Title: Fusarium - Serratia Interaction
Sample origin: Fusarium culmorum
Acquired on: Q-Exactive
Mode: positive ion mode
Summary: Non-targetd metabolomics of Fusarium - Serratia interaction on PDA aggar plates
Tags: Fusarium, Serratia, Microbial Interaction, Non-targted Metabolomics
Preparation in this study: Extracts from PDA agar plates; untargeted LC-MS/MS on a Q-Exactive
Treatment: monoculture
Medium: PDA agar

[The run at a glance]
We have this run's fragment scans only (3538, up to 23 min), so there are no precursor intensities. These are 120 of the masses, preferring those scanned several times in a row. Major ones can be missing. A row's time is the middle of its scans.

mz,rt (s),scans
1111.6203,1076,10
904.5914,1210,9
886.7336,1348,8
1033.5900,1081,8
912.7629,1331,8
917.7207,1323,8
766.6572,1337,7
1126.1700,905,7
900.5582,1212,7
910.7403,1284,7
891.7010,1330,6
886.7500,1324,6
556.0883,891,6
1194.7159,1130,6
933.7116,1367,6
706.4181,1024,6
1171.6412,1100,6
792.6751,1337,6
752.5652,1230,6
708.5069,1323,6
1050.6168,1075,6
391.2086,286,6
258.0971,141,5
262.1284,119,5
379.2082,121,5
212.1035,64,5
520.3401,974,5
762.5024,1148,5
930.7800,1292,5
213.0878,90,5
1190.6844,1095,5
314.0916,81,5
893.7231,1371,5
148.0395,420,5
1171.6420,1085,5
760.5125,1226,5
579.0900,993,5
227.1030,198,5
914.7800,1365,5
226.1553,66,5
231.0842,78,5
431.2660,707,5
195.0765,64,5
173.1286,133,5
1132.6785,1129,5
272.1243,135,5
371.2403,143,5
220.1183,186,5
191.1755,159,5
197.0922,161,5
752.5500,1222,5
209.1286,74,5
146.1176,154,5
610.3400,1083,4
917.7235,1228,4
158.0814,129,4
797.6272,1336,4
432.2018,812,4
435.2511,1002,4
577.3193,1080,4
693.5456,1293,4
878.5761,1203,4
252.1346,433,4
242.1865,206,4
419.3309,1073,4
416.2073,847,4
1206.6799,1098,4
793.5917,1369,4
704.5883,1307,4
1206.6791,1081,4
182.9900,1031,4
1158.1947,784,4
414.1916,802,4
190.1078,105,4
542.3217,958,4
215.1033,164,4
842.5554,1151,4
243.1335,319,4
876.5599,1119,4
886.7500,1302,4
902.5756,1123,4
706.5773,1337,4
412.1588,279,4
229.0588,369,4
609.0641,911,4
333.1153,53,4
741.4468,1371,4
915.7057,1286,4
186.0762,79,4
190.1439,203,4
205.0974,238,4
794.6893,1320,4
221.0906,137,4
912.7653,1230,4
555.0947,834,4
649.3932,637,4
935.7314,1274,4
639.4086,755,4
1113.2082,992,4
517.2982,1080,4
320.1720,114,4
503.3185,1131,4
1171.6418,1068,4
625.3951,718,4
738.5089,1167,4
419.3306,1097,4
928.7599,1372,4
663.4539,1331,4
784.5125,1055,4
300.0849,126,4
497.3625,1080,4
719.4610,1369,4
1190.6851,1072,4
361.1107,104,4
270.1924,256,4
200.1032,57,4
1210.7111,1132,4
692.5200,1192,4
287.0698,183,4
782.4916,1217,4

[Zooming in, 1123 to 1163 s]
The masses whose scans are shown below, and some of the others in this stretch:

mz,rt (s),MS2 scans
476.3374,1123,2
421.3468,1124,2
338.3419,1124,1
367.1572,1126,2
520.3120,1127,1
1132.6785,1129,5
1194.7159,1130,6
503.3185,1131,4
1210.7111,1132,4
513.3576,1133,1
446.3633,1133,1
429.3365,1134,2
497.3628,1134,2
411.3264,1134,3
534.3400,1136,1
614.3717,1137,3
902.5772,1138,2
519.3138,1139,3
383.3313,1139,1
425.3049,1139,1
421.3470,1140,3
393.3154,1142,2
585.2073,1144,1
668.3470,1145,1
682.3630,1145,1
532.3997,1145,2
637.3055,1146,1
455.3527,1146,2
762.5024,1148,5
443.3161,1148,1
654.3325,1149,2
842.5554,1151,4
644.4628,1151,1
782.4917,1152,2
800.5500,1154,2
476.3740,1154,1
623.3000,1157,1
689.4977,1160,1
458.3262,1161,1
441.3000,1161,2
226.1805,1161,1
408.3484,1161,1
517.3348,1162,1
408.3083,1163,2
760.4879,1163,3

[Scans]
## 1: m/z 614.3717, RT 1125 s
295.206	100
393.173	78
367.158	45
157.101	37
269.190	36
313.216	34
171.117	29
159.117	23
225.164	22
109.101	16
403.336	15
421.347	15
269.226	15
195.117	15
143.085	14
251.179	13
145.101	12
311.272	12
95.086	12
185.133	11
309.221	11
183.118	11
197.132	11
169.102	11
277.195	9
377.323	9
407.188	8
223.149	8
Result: Low-mass fragments fit 171.117 C13H15+, 169.102 C13H13+, 159.117 C12H15+, 157.101 C12H13+, 145.101 C11H13+, 143.085 C11H11+, 109.101 C8H13+, 95.086 C7H11+. No formula scored well. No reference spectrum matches.

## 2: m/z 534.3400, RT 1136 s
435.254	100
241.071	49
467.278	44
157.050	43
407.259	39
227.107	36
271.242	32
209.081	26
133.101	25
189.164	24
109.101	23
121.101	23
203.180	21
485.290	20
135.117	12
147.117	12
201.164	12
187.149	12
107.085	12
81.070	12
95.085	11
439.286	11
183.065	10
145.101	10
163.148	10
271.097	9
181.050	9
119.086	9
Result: Low-mass fragments fit 163.148 C12H19+, 147.117 C11H15+, 145.101 C11H13+, 135.117 C10H15+, 133.101 C10H13+, 121.101 C9H13+, 119.086 C9H11+, 109.101 C8H13+, 107.085 C8H11+, 95.085 C7H11+, 81.070 C6H9+. No formula scored well. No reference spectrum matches.

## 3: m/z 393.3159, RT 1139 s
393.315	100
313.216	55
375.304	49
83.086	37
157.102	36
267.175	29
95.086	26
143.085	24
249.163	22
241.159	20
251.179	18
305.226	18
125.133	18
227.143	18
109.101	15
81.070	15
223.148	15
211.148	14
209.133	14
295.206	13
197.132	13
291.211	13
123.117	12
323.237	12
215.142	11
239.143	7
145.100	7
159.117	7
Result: Composition C28H41O+; not identified further.
Peak assignments:
- m/z 393.315 precursor
- m/z 375.304 C28H39+
- m/z 323.237 C23H31O+
- m/z 305.226 C23H29+
- m/z 295.206 C21H27O+
- m/z 291.211 C22H27+
- m/z 267.175 C19H23O+
- m/z 251.179 C19H23+
- m/z 249.163 C19H21+
- m/z 241.159 C17H21O+
- m/z 239.143 C17H19O+
- m/z 227.143 C16H19O+
- m/z 223.148 C17H19+
- m/z 215.142 C15H19O+
- m/z 211.148 C16H19+
- m/z 209.133 C16H17+
- m/z 197.132 C15H17+
- m/z 159.117 C12H15+
- m/z 157.102 C12H13+
- m/z 145.100 C11H13+
- m/z 143.085 C11H11+
- m/z 125.133 C9H17+
- m/z 123.117 C9H15+
- m/z 109.101 C8H13+
- m/z 95.086 C7H11+
- m/z 83.086 C6H11+
- m/z 81.070 C6H9+
Candidates for C28H44O3 [M+H-2H2O]+, with the chance of each:
- Ananstrep C, CC(C)C(C)C=CC(C)C1CCC2C3=C(CCC21C)C1(C)CCC(O)CC12OC2C3O, p=0.07
- CC(C)C(C)C=CC(C)C1CCC2C3=CC(O)C45CC(O)CCC4(C)C3(CCC21C)O5, p=0.03
- none of these, p=0.90

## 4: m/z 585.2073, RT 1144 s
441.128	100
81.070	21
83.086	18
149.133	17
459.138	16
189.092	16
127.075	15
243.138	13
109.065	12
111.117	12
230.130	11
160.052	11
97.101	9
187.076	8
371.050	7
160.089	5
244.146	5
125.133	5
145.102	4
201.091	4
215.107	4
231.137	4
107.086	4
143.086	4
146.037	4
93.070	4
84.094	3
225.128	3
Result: Tentative composition C29H33N2O11+.
Peak assignments:
- m/z 459.138 C22H23N2O9+
- m/z 441.128 C22H21N2O8+
- m/z 371.050 C17H11N2O8+
- m/z 243.138 C16H19O2+
- m/z 231.137 C15H19O2+
- m/z 230.130 C15H18O2+•
- m/z 215.107 C14H15O2+
- m/z 201.091 C13H13O2+
- m/z 189.092 C12H13O2+
- m/z 187.076 C12H11O2+
- m/z 160.052 C10H8O2+•
- m/z 149.133 C11H17+
- m/z 145.102 C11H13+
- m/z 143.086 C11H11+
- m/z 127.075 C7H11O2+
- m/z 125.133 C9H17+
- m/z 111.117 C8H15+
- m/z 109.065 C7H9O+
- m/z 107.086 C8H11+
- m/z 97.101 C7H13+
- m/z 83.086 C6H11+
- m/z 81.070 C6H9+
Candidates for C29H32N2O11 [M+H]+, with the chance of each:
- C=CC(=O)OCCCCOC(=O)C=Cc1ccc(OCCCCCCOC(=O)c2cc([N+](=O)[O-])cc([N+](=O)[O-])c2)cc1, p=0.23
- none of these, p=0.77

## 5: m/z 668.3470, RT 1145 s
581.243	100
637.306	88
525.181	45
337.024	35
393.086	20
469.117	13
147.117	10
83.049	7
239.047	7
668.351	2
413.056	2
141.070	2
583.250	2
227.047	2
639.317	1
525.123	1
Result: Precursor loses CH5N to 637.306. Formula candidates: C34H54NO10S+ 0.50. If C34H54NO10S+: fragments: 637.306 C33H49O10S+, 581.243 C29H41O10S+, 525.181 C25H33O10S+, 469.117 C21H25O10S+, 393.086 C15H21O10S+, 337.024 C11H13O10S+, 147.117 C11H15+, 83.049 C5H7O+. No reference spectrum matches.

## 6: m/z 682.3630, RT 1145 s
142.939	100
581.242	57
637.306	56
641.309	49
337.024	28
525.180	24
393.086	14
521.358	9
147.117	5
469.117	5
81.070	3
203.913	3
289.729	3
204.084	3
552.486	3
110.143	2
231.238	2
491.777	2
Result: Precursor loses C2H7N to 637.306. Low-mass fragments fit 147.117 C11H15+. No formula scored well. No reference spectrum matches.

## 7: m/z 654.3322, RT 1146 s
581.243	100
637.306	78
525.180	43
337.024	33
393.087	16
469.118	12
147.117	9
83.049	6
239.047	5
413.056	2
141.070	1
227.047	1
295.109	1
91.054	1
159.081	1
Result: Tentatively CC(C)(C)c1ccc(OP2(=O)OCC3(CO2)COP(=O)(Oc2ccc(C(C)(C)C)cc2C(C)(C)C)OC3)c(C(C)(C)C)c1 (C33H50O8P2, [M+NH4]+). Likely class: Organic phosphoric acids and derivatives.
Peak assignments:
- m/z 637.306 C33H51O8P2+
- m/z 581.243 C29H43O8P2+
- m/z 525.180 C25H35O8P2+
- m/z 469.118 C21H27O8P2+
- m/z 393.087 C15H23O8P2+
- m/z 337.024 C11H15O8P2+
- m/z 239.047 C11H12O4P+
- m/z 147.117 C11H15+
- m/z 83.049 C5H7O+
Candidates for C33H50O8P2 [M+NH4]+, with the chance of each:
- CC(C)(C)c1ccc(OP2(=O)OCC3(CO2)COP(=O)(Oc2ccc(C(C)(C)C)cc2C(C)(C)C)OC3)c(C(C)(C)C)c1, p=0.66
- none of these, p=0.34

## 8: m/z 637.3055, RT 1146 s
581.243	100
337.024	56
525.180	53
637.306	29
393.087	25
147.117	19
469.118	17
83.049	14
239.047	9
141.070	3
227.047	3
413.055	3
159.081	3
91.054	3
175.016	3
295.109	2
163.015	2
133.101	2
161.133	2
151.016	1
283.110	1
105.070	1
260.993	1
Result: Comes out with scan 7, and together they fit one molecule, C33H50O8P2, as [M+NH4]+ there and [M+H]+ here. So this ion is probably C33H51O8P2+.
Peak assignments:
- m/z 637.306 precursor
- m/z 581.243 C29H43O8P2+
- m/z 525.180 C25H35O8P2+
- m/z 469.118 C21H27O8P2+
- m/z 393.087 C15H23O8P2+
- m/z 337.024 C11H15O8P2+
- m/z 239.047 C11H12O4P+
- m/z 147.117 C11H15+
- m/z 83.049 C5H7O+

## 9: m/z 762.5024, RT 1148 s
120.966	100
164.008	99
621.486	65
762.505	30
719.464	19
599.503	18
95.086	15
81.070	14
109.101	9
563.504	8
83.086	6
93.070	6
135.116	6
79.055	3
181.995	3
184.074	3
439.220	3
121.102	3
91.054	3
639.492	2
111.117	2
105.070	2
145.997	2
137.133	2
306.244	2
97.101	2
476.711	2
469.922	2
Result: Composition C41H74NNaO8P+; not identified further.
Peak assignments:
- m/z 762.505 precursor
- m/z 719.464 C39H69NaO8P+
- m/z 621.486 C39H66NaO4+
- m/z 164.008 C2H8NNaO4P+
- m/z 135.116 C10H15+
- m/z 109.101 C8H13+
- m/z 95.086 C7H11+
- m/z 93.070 C7H9+
- m/z 83.086 C6H11+
- m/z 81.070 C6H9+

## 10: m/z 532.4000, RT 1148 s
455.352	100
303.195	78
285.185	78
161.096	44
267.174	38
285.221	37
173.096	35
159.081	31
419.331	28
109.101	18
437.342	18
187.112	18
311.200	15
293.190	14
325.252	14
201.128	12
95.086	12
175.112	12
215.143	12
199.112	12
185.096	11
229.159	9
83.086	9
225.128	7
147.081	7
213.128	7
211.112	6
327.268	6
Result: Tentative composition C32H54NO5+.
Peak assignments:
- m/z 455.352 C30H47O3+
- m/z 437.342 C30H45O2+
- m/z 419.331 C30H43O+
- m/z 327.268 C23H35O+
- m/z 325.252 C23H33O+
- m/z 303.195 C19H27O3+
- m/z 285.221 C20H29O+
- m/z 285.185 C19H25O2+
- m/z 267.174 C19H23O+
- m/z 229.159 C16H21O+
- m/z 225.128 C16H17O+
- m/z 215.143 C15H19O+
- m/z 213.128 C15H17O+
- m/z 211.112 C15H15O+
- m/z 201.128 C14H17O+
- m/z 199.112 C14H15O+
- m/z 187.112 C13H15O+
- m/z 185.096 C13H13O+
- m/z 175.112 C12H15O+
- m/z 173.096 C12H13O+
- m/z 161.096 C11H13O+
- m/z 159.081 C11H11O+
- m/z 147.081 C10H11O+
- m/z 109.101 C8H13+
- m/z 95.086 C7H11+
- m/z 83.086 C6H11+

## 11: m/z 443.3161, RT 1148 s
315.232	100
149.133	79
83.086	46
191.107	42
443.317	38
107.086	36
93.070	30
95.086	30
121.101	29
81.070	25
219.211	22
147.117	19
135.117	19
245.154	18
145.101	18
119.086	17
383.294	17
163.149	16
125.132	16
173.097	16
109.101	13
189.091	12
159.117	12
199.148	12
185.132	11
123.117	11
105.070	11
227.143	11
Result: Composition C28H43O4+; not identified further. A better scan would help confirm this.
Peak assignments:
- m/z 443.317 precursor
- m/z 383.294 C26H39O2+
- m/z 315.232 C21H31O2+
- m/z 245.154 C16H21O2+
- m/z 227.143 C16H19O+
- m/z 219.211 C16H27+
- m/z 199.148 C15H19+
- m/z 191.107 C12H15O2+
- m/z 189.091 C12H13O2+
- m/z 185.132 C14H17+
- m/z 173.097 C12H13O+
- m/z 163.149 C12H19+
- m/z 159.117 C12H15+
- m/z 149.133 C11H17+
- m/z 147.117 C11H15+
- m/z 145.101 C11H13+
- m/z 135.117 C10H15+
- m/z 125.132 C9H17+
- m/z 123.117 C9H15+
- m/z 121.101 C9H13+
- m/z 119.086 C9H11+
- m/z 109.101 C8H13+
- m/z 107.086 C8H11+
- m/z 105.070 C8H9+
- m/z 95.086 C7H11+
- m/z 93.070 C7H9+
- m/z 83.086 C6H11+
- m/z 81.070 C6H9+

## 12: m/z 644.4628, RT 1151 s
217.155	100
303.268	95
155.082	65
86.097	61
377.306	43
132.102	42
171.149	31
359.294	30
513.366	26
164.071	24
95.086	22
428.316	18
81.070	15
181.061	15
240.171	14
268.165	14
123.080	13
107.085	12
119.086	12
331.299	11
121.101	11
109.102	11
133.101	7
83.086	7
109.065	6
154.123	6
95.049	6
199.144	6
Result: C37H62N3O6+; most likely C37H61N3O6 as [M+H]+. No structure assigned.
Peak assignments:
- m/z 513.366 C31H49N2O4+
- m/z 428.316 C27H42NO3+
- m/z 377.306 C24H41O3+
- m/z 359.294 C24H39O2+
- m/z 331.299 C23H39O+
- m/z 303.268 C21H35O+
- m/z 268.165 C13H22N3O3+
- m/z 240.171 C12H22N3O2+
- m/z 217.155 C10H21N2O3+
- m/z 199.144 C10H19N2O2+
- m/z 181.061 C8H9N2O3+
- m/z 171.149 C9H19N2O+
- m/z 164.071 C9H10NO2+
- m/z 155.082 C7H11N2O2+
- m/z 154.123 C9H16NO+
- m/z 133.101 C10H13+
- m/z 132.102 C6H14NO2+
- m/z 123.080 C8H11O+
- m/z 121.101 C9H13+
- m/z 119.086 C9H11+
- m/z 109.102 C8H13+
- m/z 109.065 C7H9O+
- m/z 107.085 C8H11+
- m/z 95.086 C7H11+
- m/z 95.049 C6H7O+
- m/z 86.097 C5H12N+
- m/z 83.086 C6H11+
- m/z 81.070 C6H9+

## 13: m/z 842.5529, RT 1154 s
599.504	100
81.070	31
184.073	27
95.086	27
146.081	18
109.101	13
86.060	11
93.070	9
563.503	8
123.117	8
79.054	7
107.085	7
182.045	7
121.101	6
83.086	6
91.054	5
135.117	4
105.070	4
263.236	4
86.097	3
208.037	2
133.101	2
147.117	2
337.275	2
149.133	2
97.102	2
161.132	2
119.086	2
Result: C45H81NO11P+; most likely C45H80NO11P as [M+H]+. No structure assigned.
Peak assignments:
- m/z 599.504 C39H67O4+
- m/z 563.503 C36H67O4+
- m/z 184.073 C5H15NO4P+
- m/z 182.045 C8H8NO4+
- m/z 146.081 C6H12NO3+
- m/z 135.117 C10H15+
- m/z 123.117 C9H15+
- m/z 121.101 C9H13+
- m/z 109.101 C8H13+
- m/z 107.085 C8H11+
- m/z 105.070 C8H9+
- m/z 95.086 C7H11+
- m/z 93.070 C7H9+
- m/z 91.054 C7H7+
- m/z 86.060 C4H8NO+
- m/z 83.086 C6H11+
- m/z 81.070 C6H9+
- m/z 79.054 C6H7+

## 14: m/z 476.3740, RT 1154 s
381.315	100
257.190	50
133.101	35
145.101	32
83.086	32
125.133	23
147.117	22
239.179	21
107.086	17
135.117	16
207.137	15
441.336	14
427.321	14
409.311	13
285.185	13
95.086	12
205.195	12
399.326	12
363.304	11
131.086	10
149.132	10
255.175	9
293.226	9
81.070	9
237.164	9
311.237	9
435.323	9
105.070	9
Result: Precursor loses H2O + NH3 to 441.336. Formula candidates: C29H50NO4+ 0.90. The first would be C29H49NO4 as [M+H]+. If C29H50NO4+: assigned product ions: 441.336 C29H45O3+, 427.321 C28H43O3+, 409.311 C28H41O2+, 399.326 C27H43O2+, 381.315 C27H41O+, 363.304 C27H39+, 257.190 C18H25O+, 255.175 C18H23O+, 239.179 C18H23+, 237.164 C18H21+, 207.137 C13H19O2+, 205.195 C15H25+, 149.132 C11H17+, 147.117 C11H15+, 145.101 C11H13+, 135.117 C10H15+, 133.101 C10H13+, 131.086 C10H11+, 125.133 C9H17+, 107.086 C8H11+, 105.070 C8H9+, 95.086 C7H11+, 83.086 C6H11+, 81.070 C6H9+. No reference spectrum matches.

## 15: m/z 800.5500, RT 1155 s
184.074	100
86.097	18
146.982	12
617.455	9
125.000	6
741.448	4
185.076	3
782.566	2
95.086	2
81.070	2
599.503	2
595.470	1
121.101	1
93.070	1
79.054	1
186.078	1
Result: C43H79NO10P+; most likely C43H78NO10P as [M+H]+. No structure assigned. Likely class: Glycerophospholipids.
Peak assignments:
- m/z 184.074 C5H15NO4P+
- m/z 125.000 C2H6O4P+
- m/z 86.097 C5H12N+

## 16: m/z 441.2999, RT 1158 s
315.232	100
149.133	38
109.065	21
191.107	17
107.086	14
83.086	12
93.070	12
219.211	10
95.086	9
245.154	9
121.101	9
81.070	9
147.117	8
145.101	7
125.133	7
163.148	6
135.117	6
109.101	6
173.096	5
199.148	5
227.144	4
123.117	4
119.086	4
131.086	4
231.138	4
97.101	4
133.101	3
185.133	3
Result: C28H41O4+; most likely C28H40O4 as [M+H]+. No structure assigned.
Peak assignments:
- m/z 315.232 C21H31O2+
- m/z 245.154 C16H21O2+
- m/z 227.144 C16H19O+
- m/z 219.211 C16H27+
- m/z 199.148 C15H19+
- m/z 191.107 C12H15O2+
- m/z 173.096 C12H13O+
- m/z 163.148 C12H19+
- m/z 149.133 C11H17+
- m/z 147.117 C11H15+
- m/z 145.101 C11H13+
- m/z 135.117 C10H15+
- m/z 131.086 C10H11+
- m/z 125.133 C9H17+
- m/z 123.117 C9H15+
- m/z 121.101 C9H13+
- m/z 119.086 C9H11+
- m/z 109.101 C8H13+
- m/z 109.065 C7H9O+
- m/z 107.086 C8H11+
- m/z 95.086 C7H11+
- m/z 93.070 C7H9+
- m/z 83.086 C6H11+
- m/z 81.070 C6H9+
Candidates for C28H40O4 [M+H]+, with the chance of each:
- Jiangxienone, CC(C)C(C)C=CC(C)C1CCC2C(=CC(=O)OC3(C)CCC=CC3=O)C(=O)CCC21C, p=0.16
- none of these, p=0.84

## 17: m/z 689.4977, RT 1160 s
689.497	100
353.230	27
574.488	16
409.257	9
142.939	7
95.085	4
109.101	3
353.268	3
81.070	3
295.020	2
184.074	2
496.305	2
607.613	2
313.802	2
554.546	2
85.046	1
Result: Tentative composition C39H70NaO8+. This spectrum alone may not be enough to confirm it.
Peak assignments:
- m/z 689.497 precursor
- m/z 353.230 C18H34NaO5+
- m/z 109.101 C8H13+
- m/z 95.085 C7H11+
- m/z 81.070 C6H9+

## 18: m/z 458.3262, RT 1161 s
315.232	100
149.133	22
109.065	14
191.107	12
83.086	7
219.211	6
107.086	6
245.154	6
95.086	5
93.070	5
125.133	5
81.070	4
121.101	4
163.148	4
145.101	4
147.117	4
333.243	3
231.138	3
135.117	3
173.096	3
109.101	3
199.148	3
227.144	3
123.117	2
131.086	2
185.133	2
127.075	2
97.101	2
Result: Elutes with scan 16, and together they fit one molecule, C28H40O4, as [M+H]+ there and [M+NH4]+ here. Tentatively Jiangxienone, CC(C)C(C)C=CC(C)C1CCC2C(=CC(=O)OC3(C)CCC=CC3=O)C(=O)CCC21C (C28H40O4, [M+NH4]+). Likely class: Prenol lipids.
Peak assignments:
- m/z 315.232 C21H31O2+
- m/z 245.154 C16H21O2+
- m/z 219.211 C16H27+
- m/z 191.107 C12H15O2+
- m/z 149.133 C11H17+
- m/z 125.133 C9H17+
- m/z 109.065 C7H9O+
- m/z 107.086 C8H11+
- m/z 95.086 C7H11+
- m/z 93.070 C7H9+
- m/z 83.086 C6H11+
- m/z 81.070 C6H9+
Candidates for C28H40O4 [M+NH4]+, with the chance of each:
- Jiangxienone, CC(C)C(C)C=CC(C)C1CCC2C(=CC(=O)OC3(C)CCC=CC3=O)C(=O)CCC21C, p=0.57
- none of these, p=0.43

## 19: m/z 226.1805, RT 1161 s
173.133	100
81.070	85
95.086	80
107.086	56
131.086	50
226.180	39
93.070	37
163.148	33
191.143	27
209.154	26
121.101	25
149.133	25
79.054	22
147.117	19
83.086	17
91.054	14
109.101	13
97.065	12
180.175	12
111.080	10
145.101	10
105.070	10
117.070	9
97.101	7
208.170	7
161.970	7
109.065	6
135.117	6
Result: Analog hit: Brassylic acid | O=C(O)CCCCCCCCCCCC(=O)O | [M+H-H2O]+ | delta -0.9840 | +HN -O. Ion formula C13H24NO2+. Suggests O replaced by NH (such as acid to amide). The formula is firmer than the structure.
Peak assignments:
- m/z 226.180 precursor
- m/z 209.154 C13H21O2+
- m/z 208.170 C13H22NO+
- m/z 191.143 C13H19O+
- m/z 180.175 C12H22N+
- m/z 173.133 C13H17+
- m/z 163.148 C12H19+
- m/z 149.133 C11H17+
- m/z 147.117 C11H15+
- m/z 145.101 C11H13+
- m/z 135.117 C10H15+
- m/z 131.086 C10H11+
- m/z 121.101 C9H13+
- m/z 117.070 C9H9+
- m/z 111.080 C7H11O+
- m/z 109.101 C8H13+
- m/z 107.086 C8H11+
- m/z 105.070 C8H9+
- m/z 97.101 C7H13+
- m/z 97.065 C6H9O+
- m/z 95.086 C7H11+
- m/z 93.070 C7H9+
- m/z 91.054 C7H7+
- m/z 83.086 C6H11+
- m/z 81.070 C6H9+
- m/z 79.054 C6H7+

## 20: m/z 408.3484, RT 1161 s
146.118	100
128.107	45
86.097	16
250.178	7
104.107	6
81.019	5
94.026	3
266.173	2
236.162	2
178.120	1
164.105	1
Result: C25H46NO3+; most likely C25H45NO3 as [M+H]+. No structure assigned.
Peak assignments:
- m/z 146.118 C7H16NO2+
- m/z 128.107 C7H14NO+
- m/z 104.107 C5H14NO+
- m/z 86.097 C5H12N+
Candidates for C25H45NO3 [M+H]+, with the chance of each:
- CCCCCC=CCC=CCCCCCCCC(=O)OCCCCCNC(C)=O (in silico), p=0.11
- none of these, p=0.89

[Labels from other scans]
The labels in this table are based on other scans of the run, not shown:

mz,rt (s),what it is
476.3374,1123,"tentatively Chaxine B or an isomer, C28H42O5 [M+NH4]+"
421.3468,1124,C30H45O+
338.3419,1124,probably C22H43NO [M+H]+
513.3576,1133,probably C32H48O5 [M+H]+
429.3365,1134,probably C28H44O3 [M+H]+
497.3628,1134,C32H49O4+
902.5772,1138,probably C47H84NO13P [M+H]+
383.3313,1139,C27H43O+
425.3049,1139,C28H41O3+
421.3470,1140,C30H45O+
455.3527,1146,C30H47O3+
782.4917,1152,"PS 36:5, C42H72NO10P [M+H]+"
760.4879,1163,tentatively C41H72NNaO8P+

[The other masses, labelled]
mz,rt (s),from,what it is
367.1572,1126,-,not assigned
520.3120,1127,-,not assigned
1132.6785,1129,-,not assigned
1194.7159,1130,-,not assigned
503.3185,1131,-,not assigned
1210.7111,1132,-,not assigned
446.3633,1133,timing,probably [M+NH4]+ of the molecule that gives 429.3365 (C28H44O3)
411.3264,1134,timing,probably [M+H-H2O]+ of the molecule that gives 429.3365 (C28H44O3)
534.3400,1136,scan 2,not assigned
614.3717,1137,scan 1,not assigned
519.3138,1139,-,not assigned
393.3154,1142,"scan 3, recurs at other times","C28H41O+ (perhaps background, or a peak's tail)"
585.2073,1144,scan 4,tentatively C29H33N2O11+
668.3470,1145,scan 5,not assigned
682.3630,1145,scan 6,not assigned
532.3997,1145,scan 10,tentatively C32H54NO5+
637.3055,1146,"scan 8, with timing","probably [M+H]+ of the molecule that gives 654.3325 (C33H50O8P2), usually a lab contaminant"
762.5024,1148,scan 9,C41H74NNaO8P+
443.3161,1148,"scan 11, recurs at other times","probably C28H43O4+ (perhaps background, or a peak's tail)"
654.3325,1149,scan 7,"tentatively CC(C)(C)c1ccc(OP2(=O)OCC3(CO2)COP(=O)(Oc2ccc(C(C)(C)C)cc2C(C)(C)C)OC3)c(C(C)(C)C)c1, C33H50O8P2 [M+NH4]+, usually a lab contaminant"
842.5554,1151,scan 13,probably C45H80NO11P [M+H]+
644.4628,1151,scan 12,probably C37H61N3O6 [M+H]+
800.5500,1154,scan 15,probably C43H78NO10P [M+H]+
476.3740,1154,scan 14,not assigned
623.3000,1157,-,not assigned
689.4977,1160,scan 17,tentatively C39H70NaO8+
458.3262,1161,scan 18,"tentatively Jiangxienone, C28H40O4 [M+NH4]+"
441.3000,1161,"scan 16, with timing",probably [M+H]+ of the molecule that gives 458.3262 (tentatively Jiangxienone)
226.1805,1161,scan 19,C13H24NO2+
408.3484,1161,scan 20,probably C25H45NO3 [M+H]+
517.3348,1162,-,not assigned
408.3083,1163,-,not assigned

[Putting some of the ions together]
- At 1134 s, 3 masses probably come from one molecule, C28H44O3: 429.3365 [M+H]+, 446.3633 [M+NH4]+ and 411.3264 [M+H-H2O]+.
- At 1149 s, 2 masses probably come from one molecule, tentatively CC(C)(C)c1ccc(OP2(=O)OCC3(CO2)COP(=O)(Oc2ccc(C(C)(C)C)cc2C(C)(C)C)OC3)c(C(C)(C)C)c1 (C33H50O8P2), usually a lab contaminant: 654.3325 [M+NH4]+ and 637.3055 [M+H]+.
- At 1161 s, 2 masses probably come from one molecule, tentatively Jiangxienone (C28H40O4): 458.3262 [M+NH4]+ and 441.3000 [M+H]+.